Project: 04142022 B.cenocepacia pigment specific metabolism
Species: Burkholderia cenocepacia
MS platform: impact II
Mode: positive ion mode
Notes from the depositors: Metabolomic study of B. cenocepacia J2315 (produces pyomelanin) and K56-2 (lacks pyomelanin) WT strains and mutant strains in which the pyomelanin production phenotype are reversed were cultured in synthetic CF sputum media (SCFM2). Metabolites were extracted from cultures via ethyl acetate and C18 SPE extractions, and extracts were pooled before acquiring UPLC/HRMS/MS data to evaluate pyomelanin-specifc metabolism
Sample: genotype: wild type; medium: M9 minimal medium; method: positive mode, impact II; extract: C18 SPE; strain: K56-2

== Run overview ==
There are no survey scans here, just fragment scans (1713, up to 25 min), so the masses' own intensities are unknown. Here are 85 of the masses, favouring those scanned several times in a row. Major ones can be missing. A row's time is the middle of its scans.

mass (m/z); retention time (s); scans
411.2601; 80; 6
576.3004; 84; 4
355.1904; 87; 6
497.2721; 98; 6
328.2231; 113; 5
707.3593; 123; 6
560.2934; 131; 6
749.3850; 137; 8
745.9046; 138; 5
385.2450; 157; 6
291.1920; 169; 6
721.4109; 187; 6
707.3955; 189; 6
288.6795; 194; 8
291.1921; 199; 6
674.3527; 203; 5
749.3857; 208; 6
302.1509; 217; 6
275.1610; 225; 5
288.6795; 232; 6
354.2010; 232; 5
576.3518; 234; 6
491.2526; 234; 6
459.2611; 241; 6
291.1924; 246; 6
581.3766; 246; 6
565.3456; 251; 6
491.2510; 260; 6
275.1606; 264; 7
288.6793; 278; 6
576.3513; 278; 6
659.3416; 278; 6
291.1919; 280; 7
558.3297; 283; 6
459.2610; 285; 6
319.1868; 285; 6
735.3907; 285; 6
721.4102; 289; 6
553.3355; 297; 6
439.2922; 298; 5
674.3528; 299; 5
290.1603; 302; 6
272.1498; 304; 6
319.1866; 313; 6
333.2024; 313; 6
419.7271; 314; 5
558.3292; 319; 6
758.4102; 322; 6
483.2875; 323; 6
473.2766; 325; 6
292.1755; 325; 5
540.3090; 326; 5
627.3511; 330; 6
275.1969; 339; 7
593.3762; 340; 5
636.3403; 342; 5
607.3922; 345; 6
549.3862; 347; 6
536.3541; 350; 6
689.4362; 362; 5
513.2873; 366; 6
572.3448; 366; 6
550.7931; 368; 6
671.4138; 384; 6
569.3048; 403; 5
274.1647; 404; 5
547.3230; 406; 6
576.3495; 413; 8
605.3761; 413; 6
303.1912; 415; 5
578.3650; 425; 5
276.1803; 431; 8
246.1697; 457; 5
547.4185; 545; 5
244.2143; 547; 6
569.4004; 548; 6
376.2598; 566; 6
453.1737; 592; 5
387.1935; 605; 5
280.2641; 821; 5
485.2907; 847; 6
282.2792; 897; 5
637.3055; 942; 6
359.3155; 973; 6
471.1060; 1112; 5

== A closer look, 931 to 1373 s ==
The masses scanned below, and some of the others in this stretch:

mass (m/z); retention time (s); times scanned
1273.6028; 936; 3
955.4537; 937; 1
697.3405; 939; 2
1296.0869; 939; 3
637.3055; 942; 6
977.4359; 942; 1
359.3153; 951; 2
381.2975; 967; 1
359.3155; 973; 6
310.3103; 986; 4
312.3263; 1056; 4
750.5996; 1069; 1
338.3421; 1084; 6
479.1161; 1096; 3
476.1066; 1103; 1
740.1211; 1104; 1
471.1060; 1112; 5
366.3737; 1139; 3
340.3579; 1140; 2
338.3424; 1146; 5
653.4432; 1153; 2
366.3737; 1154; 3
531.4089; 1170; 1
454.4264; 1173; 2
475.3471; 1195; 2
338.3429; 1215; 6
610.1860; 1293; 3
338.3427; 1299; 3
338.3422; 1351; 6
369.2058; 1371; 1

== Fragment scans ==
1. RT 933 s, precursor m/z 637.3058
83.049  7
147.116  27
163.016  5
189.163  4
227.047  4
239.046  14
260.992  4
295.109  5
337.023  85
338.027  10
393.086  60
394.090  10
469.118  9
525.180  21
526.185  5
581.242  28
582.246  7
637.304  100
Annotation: Best ion formula, uncertain: C33H51O8P2+. Estimated probability 0.80. Class: Organic phosphoric acids and derivatives.
Assigned peaks: m/z 637.304 precursor; m/z 581.242 C29H43O8P2+ loss of C4H8; m/z 525.180 C25H35O8P2+ loss of C8H16; m/z 469.118 C21H27O8P2+ loss of C12H24; m/z 393.086 C15H23O8P2+; m/z 260.992 C5H11O8P2+; m/z 227.047 C10H12O4P+; m/z 189.163 C14H21+; m/z 163.016 C5H8O4P+; m/z 147.116 C11H15+; m/z 83.049 C5H7O+

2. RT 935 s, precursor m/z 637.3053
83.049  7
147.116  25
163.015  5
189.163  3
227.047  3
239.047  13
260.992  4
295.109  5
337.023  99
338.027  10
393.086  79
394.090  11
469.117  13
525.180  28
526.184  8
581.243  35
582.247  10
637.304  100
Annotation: Best ion formula, uncertain: C33H51O8P2+. Estimated probability 0.58.
Assigned peaks: m/z 637.304 precursor; m/z 581.243 C29H43O8P2+ loss of C4H8; m/z 525.180 C25H35O8P2+ loss of C8H16; m/z 469.117 C21H27O8P2+ loss of C12H24; m/z 393.086 C15H23O8P2+; m/z 163.015 C5H8O4P+; m/z 147.116 C11H15+; m/z 83.049 C5H7O+

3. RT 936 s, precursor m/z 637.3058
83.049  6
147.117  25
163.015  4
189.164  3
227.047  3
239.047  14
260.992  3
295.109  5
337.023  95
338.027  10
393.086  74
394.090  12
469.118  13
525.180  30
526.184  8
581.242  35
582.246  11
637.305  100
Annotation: Best ion formula, uncertain: C33H51O8P2+. Estimated probability 0.58.
Assigned peaks: m/z 637.305 precursor; m/z 581.242 C29H43O8P2+ loss of C4H8; m/z 525.180 C25H35O8P2+ loss of C8H16; m/z 469.118 C21H27O8P2+ loss of C12H24; m/z 393.086 C15H23O8P2+; m/z 163.015 C5H8O4P+; m/z 147.117 C11H15+; m/z 83.049 C5H7O+

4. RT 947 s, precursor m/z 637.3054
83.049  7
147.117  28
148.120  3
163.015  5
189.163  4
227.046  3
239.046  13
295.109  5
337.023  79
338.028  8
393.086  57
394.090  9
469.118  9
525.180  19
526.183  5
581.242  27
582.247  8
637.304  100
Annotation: Likely formula C33H50O8P2 ([M+H]+, ion C33H51O8P2+). Estimated probability 0.80.
Structure candidates for C33H50O8P2 [M+H]+, most likely first: CC(C)(C)c1ccc(OP2(=O)OCC3(CO2)COP(=O)(Oc2ccc(C(C)(C)C)cc2C(C)(C)C)OC3)c(C(C)(C)C)c1 0.48; none of these 0.52
Assigned peaks: m/z 637.304 precursor; m/z 581.242 C29H43O8P2+ loss of C4H8; m/z 525.180 C25H35O8P2+ loss of C8H16; m/z 469.118 C21H27O8P2+ loss of C12H24; m/z 393.086 C15H23O8P2+; m/z 227.046 C10H12O4P+; m/z 189.163 C14H21+; m/z 163.015 C5H8O4P+; m/z 147.117 C11H15+; m/z 83.049 C5H7O+

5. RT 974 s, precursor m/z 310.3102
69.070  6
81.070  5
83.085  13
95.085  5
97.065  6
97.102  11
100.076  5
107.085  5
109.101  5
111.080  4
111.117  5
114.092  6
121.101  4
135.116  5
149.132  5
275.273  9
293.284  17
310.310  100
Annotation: Likely formula C20H39NO ([M+H]+, ion C20H40NO+). Estimated probability 0.81.
Assigned peaks: m/z 310.310 precursor; m/z 293.284 C20H37O+ loss of NH3; m/z 275.273 C20H35+ loss of H2O + NH3; m/z 149.132 C11H17+; m/z 135.116 C10H15+; m/z 121.101 C9H13+; m/z 114.092 C6H12NO+ loss of C14H28; m/z 111.117 C8H15+ loss of C12H25NO; m/z 111.080 C7H11O+ loss of C13H29N; m/z 109.101 C8H13+; m/z 107.085 C8H11+; m/z 100.076 C5H10NO+; m/z 97.102 C7H13+; m/z 97.065 C6H9O+; m/z 95.085 C7H11+; m/z 83.085 C6H11+; m/z 81.070 C6H9+; m/z 69.070 C5H9+

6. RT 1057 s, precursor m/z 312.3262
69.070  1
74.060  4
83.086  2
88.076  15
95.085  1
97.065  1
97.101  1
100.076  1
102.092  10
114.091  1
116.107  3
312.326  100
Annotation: Tentatively Icosanamide, CCCCCCCCCCCCCCCCCCCC(N)=O or a related isomer (C20H41NO, [M+H]+). Estimated probability 0.52.
Structure candidates for C20H41NO [M+H]+, most likely first: Icosanamide, CCCCCCCCCCCCCCCCCCCC(N)=O 0.35; none of these 0.65
Assigned peaks: m/z 312.326 precursor; m/z 116.107 C6H14NO+ loss of C14H28; m/z 114.091 C6H12NO+ loss of C14H30; m/z 102.092 C5H12NO+; m/z 100.076 C5H10NO+; m/z 97.101 C7H13+; m/z 97.065 C6H9O+; m/z 95.085 C7H11+; m/z 88.076 C4H10NO+; m/z 83.086 C6H11+; m/z 74.060 C3H8NO+; m/z 69.070 C5H9+

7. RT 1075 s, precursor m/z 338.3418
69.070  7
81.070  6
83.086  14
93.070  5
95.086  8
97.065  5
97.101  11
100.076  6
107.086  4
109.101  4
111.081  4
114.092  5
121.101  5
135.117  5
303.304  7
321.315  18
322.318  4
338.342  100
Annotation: Likely formula C22H43NO ([M+H]+, ion C22H44NO+). Estimated probability 0.96.
Assigned peaks: m/z 338.342 precursor; m/z 321.315 C22H41O+ loss of NH3; m/z 303.304 C22H39+ loss of H2O + NH3; m/z 135.117 C10H15+; m/z 121.101 C9H13+; m/z 114.092 C6H12NO+; m/z 111.081 C7H11O+; m/z 109.101 C8H13+; m/z 107.086 C8H11+; m/z 100.076 C5H10NO+; m/z 97.101 C7H13+; m/z 97.065 C6H9O+; m/z 95.086 C7H11+; m/z 93.070 C7H9+; m/z 83.086 C6H11+; m/z 81.070 C6H9+; m/z 69.070 C5H9+

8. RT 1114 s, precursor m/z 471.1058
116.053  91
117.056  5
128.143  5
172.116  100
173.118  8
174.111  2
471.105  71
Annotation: Formula candidates: C19H23N2O10S+ 0.19.

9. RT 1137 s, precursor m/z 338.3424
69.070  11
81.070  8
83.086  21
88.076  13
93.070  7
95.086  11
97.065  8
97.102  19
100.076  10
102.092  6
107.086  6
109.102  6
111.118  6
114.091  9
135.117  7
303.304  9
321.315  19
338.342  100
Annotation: Likely formula C22H43NO ([M+H]+, ion C22H44NO+). Estimated probability 0.93.
Assigned peaks: m/z 338.342 precursor; m/z 321.315 C22H41O+ loss of NH3; m/z 303.304 C22H39+ loss of H2O + NH3; m/z 135.117 C10H15+; m/z 114.091 C6H12NO+; m/z 111.118 C8H15+; m/z 109.102 C8H13+; m/z 107.086 C8H11+; m/z 102.092 C5H12NO+; m/z 100.076 C5H10NO+; m/z 97.102 C7H13+; m/z 97.065 C6H9O+; m/z 95.086 C7H11+; m/z 93.070 C7H9+; m/z 88.076 C4H10NO+; m/z 83.086 C6H11+; m/z 81.070 C6H9+; m/z 69.070 C5H9+

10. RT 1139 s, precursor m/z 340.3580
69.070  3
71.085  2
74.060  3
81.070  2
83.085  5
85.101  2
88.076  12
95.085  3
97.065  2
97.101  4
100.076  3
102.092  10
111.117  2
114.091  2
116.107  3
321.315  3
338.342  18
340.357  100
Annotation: The ion is C22H46NO+. Estimated probability 1.00. Class: Fatty Acyls.
Assigned peaks: m/z 340.357 precursor; m/z 116.107 C6H14NO+; m/z 114.091 C6H12NO+; m/z 111.117 C8H15+; m/z 102.092 C5H12NO+; m/z 100.076 C5H10NO+; m/z 97.101 C7H13+; m/z 97.065 C6H9O+; m/z 95.085 C7H11+; m/z 88.076 C4H10NO+; m/z 85.101 C6H13+; m/z 83.085 C6H11+; m/z 81.070 C6H9+; m/z 74.060 C3H8NO+; m/z 71.085 C5H11+; m/z 69.070 C5H9+

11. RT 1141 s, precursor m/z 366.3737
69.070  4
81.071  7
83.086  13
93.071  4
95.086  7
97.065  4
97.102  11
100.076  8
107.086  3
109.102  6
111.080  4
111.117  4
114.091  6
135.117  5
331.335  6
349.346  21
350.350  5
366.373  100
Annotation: Likely formula C24H47NO ([M+H]+, ion C24H48NO+). Estimated probability 0.93. Class: Fatty Acyls.
Assigned peaks: m/z 366.373 precursor; m/z 349.346 C24H45O+ loss of NH3; m/z 331.335 C24H43+ loss of H2O + NH3; m/z 135.117 C10H15+; m/z 114.091 C6H12NO+; m/z 111.117 C8H15+; m/z 111.080 C7H11O+; m/z 109.102 C8H13+; m/z 107.086 C8H11+; m/z 100.076 C5H10NO+; m/z 97.102 C7H13+; m/z 97.065 C6H9O+; m/z 95.086 C7H11+; m/z 93.071 C7H9+; m/z 83.086 C6H11+; m/z 81.071 C6H9+; m/z 69.070 C5H9+

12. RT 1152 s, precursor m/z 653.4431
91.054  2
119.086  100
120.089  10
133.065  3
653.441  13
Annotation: Best ion formula, uncertain: C40H61O7+. This ion alone may not settle the call. Estimated probability 0.60.
Assigned peaks: m/z 653.441 precursor; m/z 119.086 C9H11+

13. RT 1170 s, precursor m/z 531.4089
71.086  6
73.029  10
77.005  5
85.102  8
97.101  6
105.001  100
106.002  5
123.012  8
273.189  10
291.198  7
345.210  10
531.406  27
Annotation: Likely formula C30H58O5S ([M+H]+, ion C30H59O5S+). Estimated probability 1.00.
Structure candidates for C30H58O5S [M+H]+, most likely first: Didodecyl 3,3'-sulphinylbispropionate, CCCCCCCCCCCCOC(=O)CC[S+]([O-])CCC(=O)OCCCCCCCCCCCC 0.44; CCCCCCCCCCCCOC(=O)CCSCCC(=O)OCCCCCCC(O)CCCCC 0.04; CCCCCCCCCCCCOC(=O)CCSCC(O)C(=O)OCCCCCCCCCCCC 0.03; CCCCCCCCCCCCOC(=O)CCSCCC(=O)OCCCCCCCCCCCCO (in silico) 0.03; none of these 0.46
Assigned peaks: m/z 531.406 precursor; m/z 345.210 C18H33O4S+ loss of C12H26O; m/z 273.189 C15H29O2S+; m/z 123.012 C3H7O3S+; m/z 105.001 C3H5O2S+; m/z 97.101 C7H13+; m/z 85.102 C6H13+; m/z 77.005 C2H5OS+; m/z 73.029 C3H5O2+; m/z 71.086 C5H11+

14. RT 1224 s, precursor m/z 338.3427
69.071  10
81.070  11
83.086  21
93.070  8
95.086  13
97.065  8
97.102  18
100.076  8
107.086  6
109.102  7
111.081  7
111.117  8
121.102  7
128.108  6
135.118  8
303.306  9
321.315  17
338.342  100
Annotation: Likely formula C22H43NO ([M+H]+, ion C22H44NO+). Estimated probability 0.96. Class: Fatty Acyls.
Assigned peaks: m/z 338.342 precursor; m/z 321.315 C22H41O+ loss of NH3; m/z 303.306 C22H39+ loss of H2O + NH3; m/z 135.118 C10H15+; m/z 128.108 C7H14NO+; m/z 121.102 C9H13+; m/z 111.117 C8H15+; m/z 111.081 C7H11O+; m/z 109.102 C8H13+; m/z 107.086 C8H11+; m/z 100.076 C5H10NO+; m/z 97.102 C7H13+; m/z 97.065 C6H9O+; m/z 95.086 C7H11+; m/z 93.070 C7H9+; m/z 83.086 C6H11+; m/z 81.070 C6H9+; m/z 69.071 C5H9+

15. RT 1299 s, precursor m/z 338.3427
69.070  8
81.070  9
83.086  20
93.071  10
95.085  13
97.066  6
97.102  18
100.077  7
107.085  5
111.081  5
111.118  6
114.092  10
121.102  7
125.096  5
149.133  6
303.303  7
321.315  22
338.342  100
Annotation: Likely formula C22H43NO ([M+H]+, ion C22H44NO+). Estimated probability 0.95.
Assigned peaks: m/z 338.342 precursor; m/z 321.315 C22H41O+ loss of NH3; m/z 303.303 C22H39+ loss of H2O + NH3; m/z 149.133 C11H17+; m/z 125.096 C8H13O+; m/z 121.102 C9H13+; m/z 114.092 C6H12NO+; m/z 111.118 C8H15+; m/z 111.081 C7H11O+; m/z 107.085 C8H11+; m/z 100.077 C5H10NO+; m/z 97.102 C7H13+; m/z 97.066 C6H9O+; m/z 95.085 C7H11+; m/z 93.071 C7H9+; m/z 83.086 C6H11+; m/z 81.070 C6H9+; m/z 69.070 C5H9+

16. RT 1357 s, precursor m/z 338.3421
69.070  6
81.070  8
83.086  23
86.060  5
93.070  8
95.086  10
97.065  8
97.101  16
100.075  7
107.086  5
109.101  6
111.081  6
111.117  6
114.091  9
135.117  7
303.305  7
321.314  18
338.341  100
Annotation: Likely formula C22H43NO ([M+H]+, ion C22H44NO+). Estimated probability 0.95.
Assigned peaks: m/z 338.341 precursor; m/z 321.314 C22H41O+ loss of NH3; m/z 303.305 C22H39+ loss of H2O + NH3; m/z 135.117 C10H15+; m/z 114.091 C6H12NO+; m/z 111.117 C8H15+; m/z 111.081 C7H11O+; m/z 109.101 C8H13+; m/z 107.086 C8H11+; m/z 100.075 C5H10NO+; m/z 97.101 C7H13+; m/z 97.065 C6H9O+; m/z 95.086 C7H11+; m/z 93.070 C7H9+; m/z 86.060 C4H8NO+; m/z 83.086 C6H11+; m/z 81.070 C6H9+; m/z 69.070 C5H9+

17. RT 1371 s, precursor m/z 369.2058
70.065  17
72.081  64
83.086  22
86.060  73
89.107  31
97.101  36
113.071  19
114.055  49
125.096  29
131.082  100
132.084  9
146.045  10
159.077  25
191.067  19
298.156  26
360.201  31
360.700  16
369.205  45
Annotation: By mass alone: 114.055 C5H8NO2+, 113.071 C5H9N2O+, 97.101 C7H13+, 89.107 C4H13N2+, 86.060 C4H8NO+, 83.086 C6H11+, 72.081 C4H10N+, 70.065 C4H8N+. Often a marker: 70.065 (proline immonium); isomers are possible.

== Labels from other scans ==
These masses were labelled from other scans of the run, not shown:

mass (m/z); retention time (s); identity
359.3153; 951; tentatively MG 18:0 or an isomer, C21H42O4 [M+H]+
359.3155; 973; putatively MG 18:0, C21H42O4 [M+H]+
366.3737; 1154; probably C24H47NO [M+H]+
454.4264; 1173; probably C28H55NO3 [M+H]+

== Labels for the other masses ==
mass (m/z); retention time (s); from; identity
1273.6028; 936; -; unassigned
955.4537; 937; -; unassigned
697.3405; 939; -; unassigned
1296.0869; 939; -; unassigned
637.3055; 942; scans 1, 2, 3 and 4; probably C33H50O8P2 [M+H]+
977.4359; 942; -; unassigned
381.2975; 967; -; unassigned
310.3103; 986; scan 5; probably C20H39NO [M+H]+
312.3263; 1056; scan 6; tentatively Icosanamide or an isomer, C20H41NO [M+H]+
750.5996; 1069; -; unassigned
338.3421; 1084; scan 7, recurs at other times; probably C22H43NO [M+H]+ (perhaps background, or a peak's tail)
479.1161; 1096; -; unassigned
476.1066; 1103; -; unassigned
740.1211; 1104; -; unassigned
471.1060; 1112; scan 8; unassigned
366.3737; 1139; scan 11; probably C24H47NO [M+H]+
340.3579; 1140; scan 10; C22H46NO+
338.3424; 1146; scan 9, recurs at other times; probably C22H43NO [M+H]+ (perhaps background, or a peak's tail)
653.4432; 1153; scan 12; tentatively C40H61O7+
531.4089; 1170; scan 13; probably C30H58O5S [M+H]+
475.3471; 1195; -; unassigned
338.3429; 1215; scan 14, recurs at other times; probably C22H43NO [M+H]+ (perhaps background, or a peak's tail)
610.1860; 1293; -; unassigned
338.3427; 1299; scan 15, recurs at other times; probably C22H43NO [M+H]+ (perhaps background, or a peak's tail)
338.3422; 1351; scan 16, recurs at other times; probably C22H43NO [M+H]+ (perhaps background, or a peak's tail)
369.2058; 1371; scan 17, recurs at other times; unassigned (perhaps background, or a peak's tail)